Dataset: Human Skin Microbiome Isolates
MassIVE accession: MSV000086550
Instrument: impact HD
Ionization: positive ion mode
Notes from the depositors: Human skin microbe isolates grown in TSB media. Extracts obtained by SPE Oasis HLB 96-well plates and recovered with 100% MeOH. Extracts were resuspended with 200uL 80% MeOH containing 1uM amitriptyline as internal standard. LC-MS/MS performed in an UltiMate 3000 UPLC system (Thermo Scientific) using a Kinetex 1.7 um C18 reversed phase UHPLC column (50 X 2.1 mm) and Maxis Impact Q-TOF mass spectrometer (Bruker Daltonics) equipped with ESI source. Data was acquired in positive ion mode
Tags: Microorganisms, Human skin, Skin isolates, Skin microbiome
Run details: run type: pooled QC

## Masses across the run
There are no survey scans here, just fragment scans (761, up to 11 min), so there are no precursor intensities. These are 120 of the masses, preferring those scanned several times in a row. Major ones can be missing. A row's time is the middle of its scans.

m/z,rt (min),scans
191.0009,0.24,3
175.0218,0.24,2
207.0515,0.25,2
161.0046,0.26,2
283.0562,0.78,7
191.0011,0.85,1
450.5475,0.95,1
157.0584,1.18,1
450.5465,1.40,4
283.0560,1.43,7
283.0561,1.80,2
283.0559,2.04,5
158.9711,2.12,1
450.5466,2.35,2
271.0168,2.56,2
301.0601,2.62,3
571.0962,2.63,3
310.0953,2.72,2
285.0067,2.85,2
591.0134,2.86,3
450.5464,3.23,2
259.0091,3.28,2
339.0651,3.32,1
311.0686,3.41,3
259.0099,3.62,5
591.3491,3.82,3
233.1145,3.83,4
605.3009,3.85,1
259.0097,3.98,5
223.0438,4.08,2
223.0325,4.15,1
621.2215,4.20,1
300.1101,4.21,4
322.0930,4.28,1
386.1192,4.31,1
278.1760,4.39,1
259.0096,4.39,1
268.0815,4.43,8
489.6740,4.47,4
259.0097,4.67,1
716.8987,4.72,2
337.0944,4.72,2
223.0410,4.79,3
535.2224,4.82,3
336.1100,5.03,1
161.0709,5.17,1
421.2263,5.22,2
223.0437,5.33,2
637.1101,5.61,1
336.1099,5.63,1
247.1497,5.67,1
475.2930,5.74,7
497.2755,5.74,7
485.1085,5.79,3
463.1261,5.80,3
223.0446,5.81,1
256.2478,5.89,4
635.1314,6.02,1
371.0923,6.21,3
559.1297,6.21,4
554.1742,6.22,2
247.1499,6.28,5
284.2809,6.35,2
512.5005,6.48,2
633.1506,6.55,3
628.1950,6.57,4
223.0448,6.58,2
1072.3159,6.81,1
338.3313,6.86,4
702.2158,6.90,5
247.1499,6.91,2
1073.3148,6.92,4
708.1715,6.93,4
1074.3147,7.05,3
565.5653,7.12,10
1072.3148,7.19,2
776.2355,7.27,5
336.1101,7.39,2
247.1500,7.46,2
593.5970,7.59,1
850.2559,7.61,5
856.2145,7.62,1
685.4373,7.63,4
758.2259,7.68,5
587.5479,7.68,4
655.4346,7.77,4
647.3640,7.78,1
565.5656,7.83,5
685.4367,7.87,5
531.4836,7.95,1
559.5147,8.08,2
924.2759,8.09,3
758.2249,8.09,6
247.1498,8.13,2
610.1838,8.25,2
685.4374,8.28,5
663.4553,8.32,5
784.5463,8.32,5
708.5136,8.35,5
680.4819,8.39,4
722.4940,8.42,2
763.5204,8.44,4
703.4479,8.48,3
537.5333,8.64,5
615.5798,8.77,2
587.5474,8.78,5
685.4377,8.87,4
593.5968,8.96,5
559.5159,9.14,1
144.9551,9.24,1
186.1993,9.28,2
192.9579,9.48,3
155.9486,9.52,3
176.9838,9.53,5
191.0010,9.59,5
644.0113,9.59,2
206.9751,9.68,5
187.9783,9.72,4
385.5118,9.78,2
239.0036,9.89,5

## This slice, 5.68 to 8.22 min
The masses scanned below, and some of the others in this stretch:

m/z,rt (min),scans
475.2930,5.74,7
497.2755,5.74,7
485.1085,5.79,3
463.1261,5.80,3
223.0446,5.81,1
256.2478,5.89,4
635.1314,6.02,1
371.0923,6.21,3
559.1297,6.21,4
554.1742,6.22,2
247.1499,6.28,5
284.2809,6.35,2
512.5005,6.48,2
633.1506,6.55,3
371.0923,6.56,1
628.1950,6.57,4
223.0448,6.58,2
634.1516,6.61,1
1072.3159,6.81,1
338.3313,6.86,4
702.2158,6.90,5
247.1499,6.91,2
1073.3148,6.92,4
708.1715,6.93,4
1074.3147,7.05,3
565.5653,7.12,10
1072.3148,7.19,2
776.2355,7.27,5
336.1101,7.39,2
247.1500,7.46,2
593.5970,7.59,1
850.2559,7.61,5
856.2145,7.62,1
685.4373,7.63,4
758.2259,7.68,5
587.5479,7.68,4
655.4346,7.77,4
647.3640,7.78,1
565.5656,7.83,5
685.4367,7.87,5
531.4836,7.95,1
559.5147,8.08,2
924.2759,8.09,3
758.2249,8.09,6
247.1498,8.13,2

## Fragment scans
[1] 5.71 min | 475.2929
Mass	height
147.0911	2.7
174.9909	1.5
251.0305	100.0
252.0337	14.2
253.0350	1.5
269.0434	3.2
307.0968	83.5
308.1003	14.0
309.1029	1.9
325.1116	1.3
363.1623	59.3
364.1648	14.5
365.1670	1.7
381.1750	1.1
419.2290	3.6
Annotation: Tentative composition C26H35N8O+. This ion alone may not settle the call. Some main peaks are unassigned, so the spectrum may be mixed.

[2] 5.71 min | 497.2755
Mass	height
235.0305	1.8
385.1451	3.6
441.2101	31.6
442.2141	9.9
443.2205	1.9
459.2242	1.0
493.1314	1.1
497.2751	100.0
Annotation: Tentative composition C26H34N8NaO+. A better scan would help confirm this.

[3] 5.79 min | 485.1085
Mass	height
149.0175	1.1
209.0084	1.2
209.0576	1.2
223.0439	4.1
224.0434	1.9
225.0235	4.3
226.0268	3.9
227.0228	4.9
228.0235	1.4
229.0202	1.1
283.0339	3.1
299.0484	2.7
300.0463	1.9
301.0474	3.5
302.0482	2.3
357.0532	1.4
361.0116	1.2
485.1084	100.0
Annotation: Likely siloxane background ion. A better scan would help confirm this. Confidence 0.93.

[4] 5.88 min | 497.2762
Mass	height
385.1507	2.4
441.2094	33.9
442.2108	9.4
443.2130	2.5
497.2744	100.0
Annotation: Tentative composition C27H37N4O5+. A better scan would help confirm this.

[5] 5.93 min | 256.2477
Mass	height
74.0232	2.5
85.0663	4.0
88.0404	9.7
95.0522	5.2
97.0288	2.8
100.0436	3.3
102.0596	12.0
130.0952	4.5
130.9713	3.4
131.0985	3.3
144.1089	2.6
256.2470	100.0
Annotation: Not annotated.

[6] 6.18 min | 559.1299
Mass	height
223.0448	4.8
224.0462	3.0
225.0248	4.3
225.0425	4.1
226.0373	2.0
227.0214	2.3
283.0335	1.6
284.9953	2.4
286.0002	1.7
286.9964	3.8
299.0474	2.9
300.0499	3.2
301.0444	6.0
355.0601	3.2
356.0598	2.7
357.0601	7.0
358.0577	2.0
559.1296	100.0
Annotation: Tentative composition C26H25ClN6NaO3S+. A better scan would help confirm this. Confidence 0.69.
Peak formulas, by exact mass: 559.1296 C26H25ClN6NaO3S+ (precursor) | 286.0002 C9H5N5NaO3S+ | 225.0248 C10H10ClN2S+
Possible structures for C26H25ClN6O3S [M+Na]+ (probability): N#CCCN(C1CCCC1)S(=O)(=O)c1ccc(Nc2ncc3c(n2)-c2ccc(Cl)cc2NC(=O)C3)cc1, p=0.08 | [C-]#[N+]CCN(C1CCCC1)S(=O)(=O)c1ccc(Nc2ncc3c(n2)-c2ccc(Cl)cc2NC(=O)C3)cc1, p=0.03 | other, p=0.89

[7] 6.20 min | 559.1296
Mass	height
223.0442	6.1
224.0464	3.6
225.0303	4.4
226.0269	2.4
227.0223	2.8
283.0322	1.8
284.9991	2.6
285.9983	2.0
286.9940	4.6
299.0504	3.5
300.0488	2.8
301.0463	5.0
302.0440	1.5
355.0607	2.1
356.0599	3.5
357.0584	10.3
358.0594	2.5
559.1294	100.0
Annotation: Tentative composition C26H25ClN6NaO3S+. A better scan would help confirm this. Confidence 0.69.
Peak formulas, by exact mass: 559.1294 C26H25ClN6NaO3S+ (precursor) | 357.0584 C22H13O3S+ | 286.9940 C10H5ClN4NaO3+ | 285.9983 C11H6ClN3NaO3+
Possible structures for C26H25ClN6O3S [M+Na]+ (probability): N#CCCN(C1CCCC1)S(=O)(=O)c1ccc(Nc2ncc3c(n2)-c2ccc(Cl)cc2NC(=O)C3)cc1, p=0.08 | [C-]#[N+]CCN(C1CCCC1)S(=O)(=O)c1ccc(Nc2ncc3c(n2)-c2ccc(Cl)cc2NC(=O)C3)cc1, p=0.03 | other, p=0.89

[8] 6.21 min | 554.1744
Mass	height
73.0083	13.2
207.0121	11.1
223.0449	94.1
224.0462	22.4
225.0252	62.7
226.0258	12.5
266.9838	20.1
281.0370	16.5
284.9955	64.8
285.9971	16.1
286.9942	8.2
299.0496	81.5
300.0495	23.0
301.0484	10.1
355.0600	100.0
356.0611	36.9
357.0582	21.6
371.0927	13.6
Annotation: Tentative composition C26H29ClN7O3S+. This ion alone may not settle the call. Confidence 0.67.
Peak formulas, by exact mass: 301.0484 C14H10ClN4O2+ | 225.0252 C10H10ClN2S+

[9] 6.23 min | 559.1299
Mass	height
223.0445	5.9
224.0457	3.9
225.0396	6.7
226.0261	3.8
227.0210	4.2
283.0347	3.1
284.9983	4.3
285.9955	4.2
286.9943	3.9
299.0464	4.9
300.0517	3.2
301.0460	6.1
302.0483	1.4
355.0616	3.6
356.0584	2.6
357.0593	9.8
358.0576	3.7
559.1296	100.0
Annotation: Tentative composition C26H25ClN6NaO3S+. A better scan would help confirm this. Confidence 0.69.
Peak formulas, by exact mass: 559.1296 C26H25ClN6NaO3S+ (precursor) | 286.9943 C10H5ClN4NaO3+ | 225.0396 C8H11ClN2NaO2+
Possible structures for C26H25ClN6O3S [M+Na]+ (probability): N#CCCN(C1CCCC1)S(=O)(=O)c1ccc(Nc2ncc3c(n2)-c2ccc(Cl)cc2NC(=O)C3)cc1, p=0.08 | [C-]#[N+]CCN(C1CCCC1)S(=O)(=O)c1ccc(Nc2ncc3c(n2)-c2ccc(Cl)cc2NC(=O)C3)cc1, p=0.03 | other, p=0.89

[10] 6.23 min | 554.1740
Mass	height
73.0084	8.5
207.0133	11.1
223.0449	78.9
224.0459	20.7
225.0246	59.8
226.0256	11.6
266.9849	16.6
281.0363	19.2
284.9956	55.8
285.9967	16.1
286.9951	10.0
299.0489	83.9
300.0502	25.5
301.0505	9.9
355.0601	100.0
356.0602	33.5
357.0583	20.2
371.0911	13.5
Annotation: Tentative composition C26H29ClN7O3S+. This ion alone may not settle the call. Confidence 0.61.
Peak formulas, by exact mass: 225.0246 C10H10ClN2S+

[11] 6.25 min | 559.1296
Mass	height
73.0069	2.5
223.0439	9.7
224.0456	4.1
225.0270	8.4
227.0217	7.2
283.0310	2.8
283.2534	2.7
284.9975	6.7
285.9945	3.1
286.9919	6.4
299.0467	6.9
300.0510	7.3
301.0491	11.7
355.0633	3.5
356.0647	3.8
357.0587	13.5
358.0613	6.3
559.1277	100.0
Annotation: Tentative composition C26H25ClN6NaO3S+. A better scan would help confirm this. Confidence 0.69.
Peak formulas, by exact mass: 559.1277 C26H25ClN6NaO3S+ (precursor) | 357.0587 C22H13O3S+
Possible structures for C26H25ClN6O3S [M+Na]+ (probability): N#CCCN(C1CCCC1)S(=O)(=O)c1ccc(Nc2ncc3c(n2)-c2ccc(Cl)cc2NC(=O)C3)cc1, p=0.08 | [C-]#[N+]CCN(C1CCCC1)S(=O)(=O)c1ccc(Nc2ncc3c(n2)-c2ccc(Cl)cc2NC(=O)C3)cc1, p=0.03 | other, p=0.89

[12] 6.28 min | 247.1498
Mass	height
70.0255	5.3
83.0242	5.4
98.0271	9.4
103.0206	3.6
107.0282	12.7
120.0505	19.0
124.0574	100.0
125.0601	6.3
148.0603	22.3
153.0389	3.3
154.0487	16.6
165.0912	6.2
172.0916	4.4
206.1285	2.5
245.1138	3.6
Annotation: Not annotated.

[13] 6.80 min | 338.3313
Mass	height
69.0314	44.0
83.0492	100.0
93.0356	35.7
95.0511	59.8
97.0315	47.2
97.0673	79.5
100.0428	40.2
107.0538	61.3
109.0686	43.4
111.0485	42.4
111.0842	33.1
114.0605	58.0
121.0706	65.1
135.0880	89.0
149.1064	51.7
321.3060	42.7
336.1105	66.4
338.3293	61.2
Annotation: Unassigned.

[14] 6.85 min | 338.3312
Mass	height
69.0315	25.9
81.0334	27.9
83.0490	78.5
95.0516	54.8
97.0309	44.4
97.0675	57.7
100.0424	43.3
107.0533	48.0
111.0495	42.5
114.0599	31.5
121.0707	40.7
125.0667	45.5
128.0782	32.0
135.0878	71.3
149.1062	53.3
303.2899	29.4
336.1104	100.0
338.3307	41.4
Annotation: No annotation.

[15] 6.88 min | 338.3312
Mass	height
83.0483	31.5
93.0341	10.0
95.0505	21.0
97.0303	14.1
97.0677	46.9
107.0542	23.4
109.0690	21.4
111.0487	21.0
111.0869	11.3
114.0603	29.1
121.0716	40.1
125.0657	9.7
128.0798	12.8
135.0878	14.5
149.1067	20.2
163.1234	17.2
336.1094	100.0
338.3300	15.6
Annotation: Unassigned.

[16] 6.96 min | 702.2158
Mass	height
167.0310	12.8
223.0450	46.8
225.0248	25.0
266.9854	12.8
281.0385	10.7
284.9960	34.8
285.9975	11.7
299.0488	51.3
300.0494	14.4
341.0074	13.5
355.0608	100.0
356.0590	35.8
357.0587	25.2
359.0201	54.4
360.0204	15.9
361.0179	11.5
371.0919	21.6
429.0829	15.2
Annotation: Candidate ion formulas, none certain: C32H36N3O15+ 0.16; C35H37NNaO13+ 0.09.

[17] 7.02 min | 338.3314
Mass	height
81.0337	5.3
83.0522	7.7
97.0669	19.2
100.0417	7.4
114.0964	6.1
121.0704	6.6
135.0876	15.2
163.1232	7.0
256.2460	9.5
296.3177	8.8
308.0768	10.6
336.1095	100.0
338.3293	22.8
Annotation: No annotation.

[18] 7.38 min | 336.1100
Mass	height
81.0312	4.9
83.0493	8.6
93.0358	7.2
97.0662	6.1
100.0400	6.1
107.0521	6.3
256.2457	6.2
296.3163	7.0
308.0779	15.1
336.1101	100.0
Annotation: Likely formula C17H13N5O3 ([M+H]+, ion C17H14N5O3+). A better scan would help confirm this. Confidence 0.77.
Peak formulas, by exact mass: 336.1101 C17H14N5O3+ (precursor) | 308.0779 C15H10N5O3+ (C2H4 lost) | 100.0400 C4H6NO2+ | 83.0493 C5H7O+ | 81.0312 C3H3N3+•

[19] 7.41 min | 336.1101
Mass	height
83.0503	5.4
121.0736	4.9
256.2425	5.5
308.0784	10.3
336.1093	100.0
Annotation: Tentative composition C17H14N5O3+. A better scan would help confirm this.

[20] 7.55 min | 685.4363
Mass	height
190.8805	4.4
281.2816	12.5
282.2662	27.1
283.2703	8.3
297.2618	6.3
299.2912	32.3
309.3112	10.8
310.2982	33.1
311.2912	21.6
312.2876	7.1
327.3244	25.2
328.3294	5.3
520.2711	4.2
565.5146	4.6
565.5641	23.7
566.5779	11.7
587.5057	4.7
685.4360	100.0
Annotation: Tentative composition C42H63NaO4P+. This ion alone may not settle the call. Some main peaks are unassigned, so the spectrum may be mixed.

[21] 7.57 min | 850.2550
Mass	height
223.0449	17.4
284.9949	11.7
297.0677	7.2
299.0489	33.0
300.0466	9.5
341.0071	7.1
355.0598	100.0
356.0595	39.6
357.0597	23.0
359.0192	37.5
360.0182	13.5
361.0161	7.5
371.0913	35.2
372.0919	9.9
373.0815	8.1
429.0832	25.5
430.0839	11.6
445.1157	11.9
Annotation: Tentative composition C42H44NO18+. This ion alone may not settle the call. Confidence 0.79.
Peak formulas, by exact mass: 445.1157 C25H19NO7+• | 429.0832 C24H15NO7+• | 371.0913 C23H15O5+ | 360.0182 C9H12O15+• | 357.0597 C18H13O8+ | 356.0595 C11H16O13+• | 223.0449 C7H11O8+

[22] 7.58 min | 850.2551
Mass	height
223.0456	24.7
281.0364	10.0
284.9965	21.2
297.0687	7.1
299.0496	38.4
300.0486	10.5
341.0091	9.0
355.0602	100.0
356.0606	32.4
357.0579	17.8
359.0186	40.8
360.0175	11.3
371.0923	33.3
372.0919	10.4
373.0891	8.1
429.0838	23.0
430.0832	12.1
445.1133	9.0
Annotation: Tentative composition C42H44NO18+. This ion alone may not settle the call. Confidence 0.80.
Peak formulas, by exact mass: 445.1133 C22H21O10+ | 430.0832 C13H20NO15+ | 429.0838 C24H15NO7+• | 372.0919 C15H18NO10+ | 371.0923 C23H15O5+ | 360.0175 C9H12O15+• | 300.0486 C12H12O9+• | 284.9965 C6H7NO12+• | 223.0456 C7H11O8+

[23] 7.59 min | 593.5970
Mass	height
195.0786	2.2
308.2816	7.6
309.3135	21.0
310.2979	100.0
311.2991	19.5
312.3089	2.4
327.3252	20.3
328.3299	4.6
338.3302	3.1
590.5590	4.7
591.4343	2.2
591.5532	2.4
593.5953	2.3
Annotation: Candidate ion formulas, none certain: C38H77N2O2+ 0.29.

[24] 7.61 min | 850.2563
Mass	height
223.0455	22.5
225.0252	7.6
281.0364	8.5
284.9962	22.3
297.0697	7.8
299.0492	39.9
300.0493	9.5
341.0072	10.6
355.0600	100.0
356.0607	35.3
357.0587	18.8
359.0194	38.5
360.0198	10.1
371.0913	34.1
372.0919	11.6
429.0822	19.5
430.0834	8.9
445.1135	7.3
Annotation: Tentative composition C42H44NO18+. This ion alone may not settle the call. Confidence 0.82.
Peak formulas, by exact mass: 445.1135 C22H21O10+ | 429.0822 C21H17O10+ | 371.0913 C23H15O5+ | 300.0493 C15H10NO6+ | 284.9962 C6H7NO12+• | 223.0455 C7H11O8+

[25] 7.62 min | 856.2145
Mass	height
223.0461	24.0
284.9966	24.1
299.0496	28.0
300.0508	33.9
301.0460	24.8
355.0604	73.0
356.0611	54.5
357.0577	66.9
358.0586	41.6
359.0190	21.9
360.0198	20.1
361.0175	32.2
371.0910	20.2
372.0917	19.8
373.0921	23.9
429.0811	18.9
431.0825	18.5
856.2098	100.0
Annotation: Tentative composition C42H40NaO18+. The selected precursor is its M+1 isotope peak. Confidence 0.78.

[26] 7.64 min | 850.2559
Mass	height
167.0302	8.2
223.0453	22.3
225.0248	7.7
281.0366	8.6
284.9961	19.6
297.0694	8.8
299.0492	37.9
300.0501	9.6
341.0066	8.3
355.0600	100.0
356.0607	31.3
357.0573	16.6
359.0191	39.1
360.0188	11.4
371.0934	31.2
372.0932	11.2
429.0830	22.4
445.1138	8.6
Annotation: Tentative composition C42H44NO18+. This ion alone may not settle the call. Confidence 0.78.
Peak formulas, by exact mass: 445.1138 C22H21O10+ | 429.0830 C21H17O10+ | 372.0932 C15H18NO10+ | 360.0188 C12H10NO12+ | 284.9961 C6H7NO12+• | 225.0248 C6H9O9+ | 223.0453 C7H11O8+

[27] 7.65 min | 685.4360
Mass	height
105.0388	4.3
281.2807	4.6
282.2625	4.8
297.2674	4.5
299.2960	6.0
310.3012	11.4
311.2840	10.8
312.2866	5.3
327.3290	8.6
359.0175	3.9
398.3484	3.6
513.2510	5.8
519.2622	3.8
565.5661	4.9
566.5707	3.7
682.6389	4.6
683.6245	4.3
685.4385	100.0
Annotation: Ion formula C42H63NaO4P+; adduct and structure open. This ion alone may not settle the call.

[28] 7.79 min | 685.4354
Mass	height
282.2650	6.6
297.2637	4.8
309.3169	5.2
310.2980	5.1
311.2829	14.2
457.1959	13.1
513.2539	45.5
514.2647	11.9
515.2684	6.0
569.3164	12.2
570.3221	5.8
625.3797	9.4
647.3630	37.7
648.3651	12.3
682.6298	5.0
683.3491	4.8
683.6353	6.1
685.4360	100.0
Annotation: Tentative composition C42H63NaO4P+. This ion alone may not settle the call.

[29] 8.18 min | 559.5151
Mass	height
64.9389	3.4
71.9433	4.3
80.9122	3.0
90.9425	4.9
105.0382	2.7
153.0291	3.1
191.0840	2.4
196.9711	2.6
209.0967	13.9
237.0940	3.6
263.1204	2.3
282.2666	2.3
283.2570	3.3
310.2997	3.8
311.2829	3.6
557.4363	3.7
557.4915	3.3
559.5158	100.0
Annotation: Likely inorganic or metal-containing ion. A better scan would help confirm this. Confidence 0.77.

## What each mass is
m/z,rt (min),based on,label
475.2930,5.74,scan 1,tentatively C26H35N8O+ (the spectrum may be mixed)
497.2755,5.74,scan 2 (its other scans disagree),tentatively C26H34N8NaO+
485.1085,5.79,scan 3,probably a siloxane background ion
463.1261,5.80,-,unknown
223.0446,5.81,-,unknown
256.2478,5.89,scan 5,unknown
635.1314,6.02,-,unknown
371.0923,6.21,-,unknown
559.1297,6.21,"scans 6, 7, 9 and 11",tentatively C26H25ClN6NaO3S+
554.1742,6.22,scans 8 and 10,tentatively C26H29ClN7O3S+
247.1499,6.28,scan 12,unknown
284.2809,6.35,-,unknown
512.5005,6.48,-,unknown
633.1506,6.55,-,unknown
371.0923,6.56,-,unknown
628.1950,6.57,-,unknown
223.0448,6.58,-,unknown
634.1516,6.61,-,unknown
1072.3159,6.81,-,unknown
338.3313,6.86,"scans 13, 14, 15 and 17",unknown
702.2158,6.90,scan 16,unknown
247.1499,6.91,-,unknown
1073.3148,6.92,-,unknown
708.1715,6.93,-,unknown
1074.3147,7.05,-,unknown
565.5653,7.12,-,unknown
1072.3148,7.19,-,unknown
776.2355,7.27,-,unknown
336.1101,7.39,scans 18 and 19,probably C17H13N5O3 [M+H]+
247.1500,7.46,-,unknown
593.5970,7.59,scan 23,unknown
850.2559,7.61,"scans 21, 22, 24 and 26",tentatively C42H44NO18+
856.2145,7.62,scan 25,perhaps an isotope peak of C42H40NaO18+
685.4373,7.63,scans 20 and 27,tentatively C42H63NaO4P+ (the spectrum may be mixed)
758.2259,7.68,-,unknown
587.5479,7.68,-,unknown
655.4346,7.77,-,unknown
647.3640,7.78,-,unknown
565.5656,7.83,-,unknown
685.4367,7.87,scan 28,tentatively C42H63NaO4P+
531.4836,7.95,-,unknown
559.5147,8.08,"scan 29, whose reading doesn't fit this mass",unknown
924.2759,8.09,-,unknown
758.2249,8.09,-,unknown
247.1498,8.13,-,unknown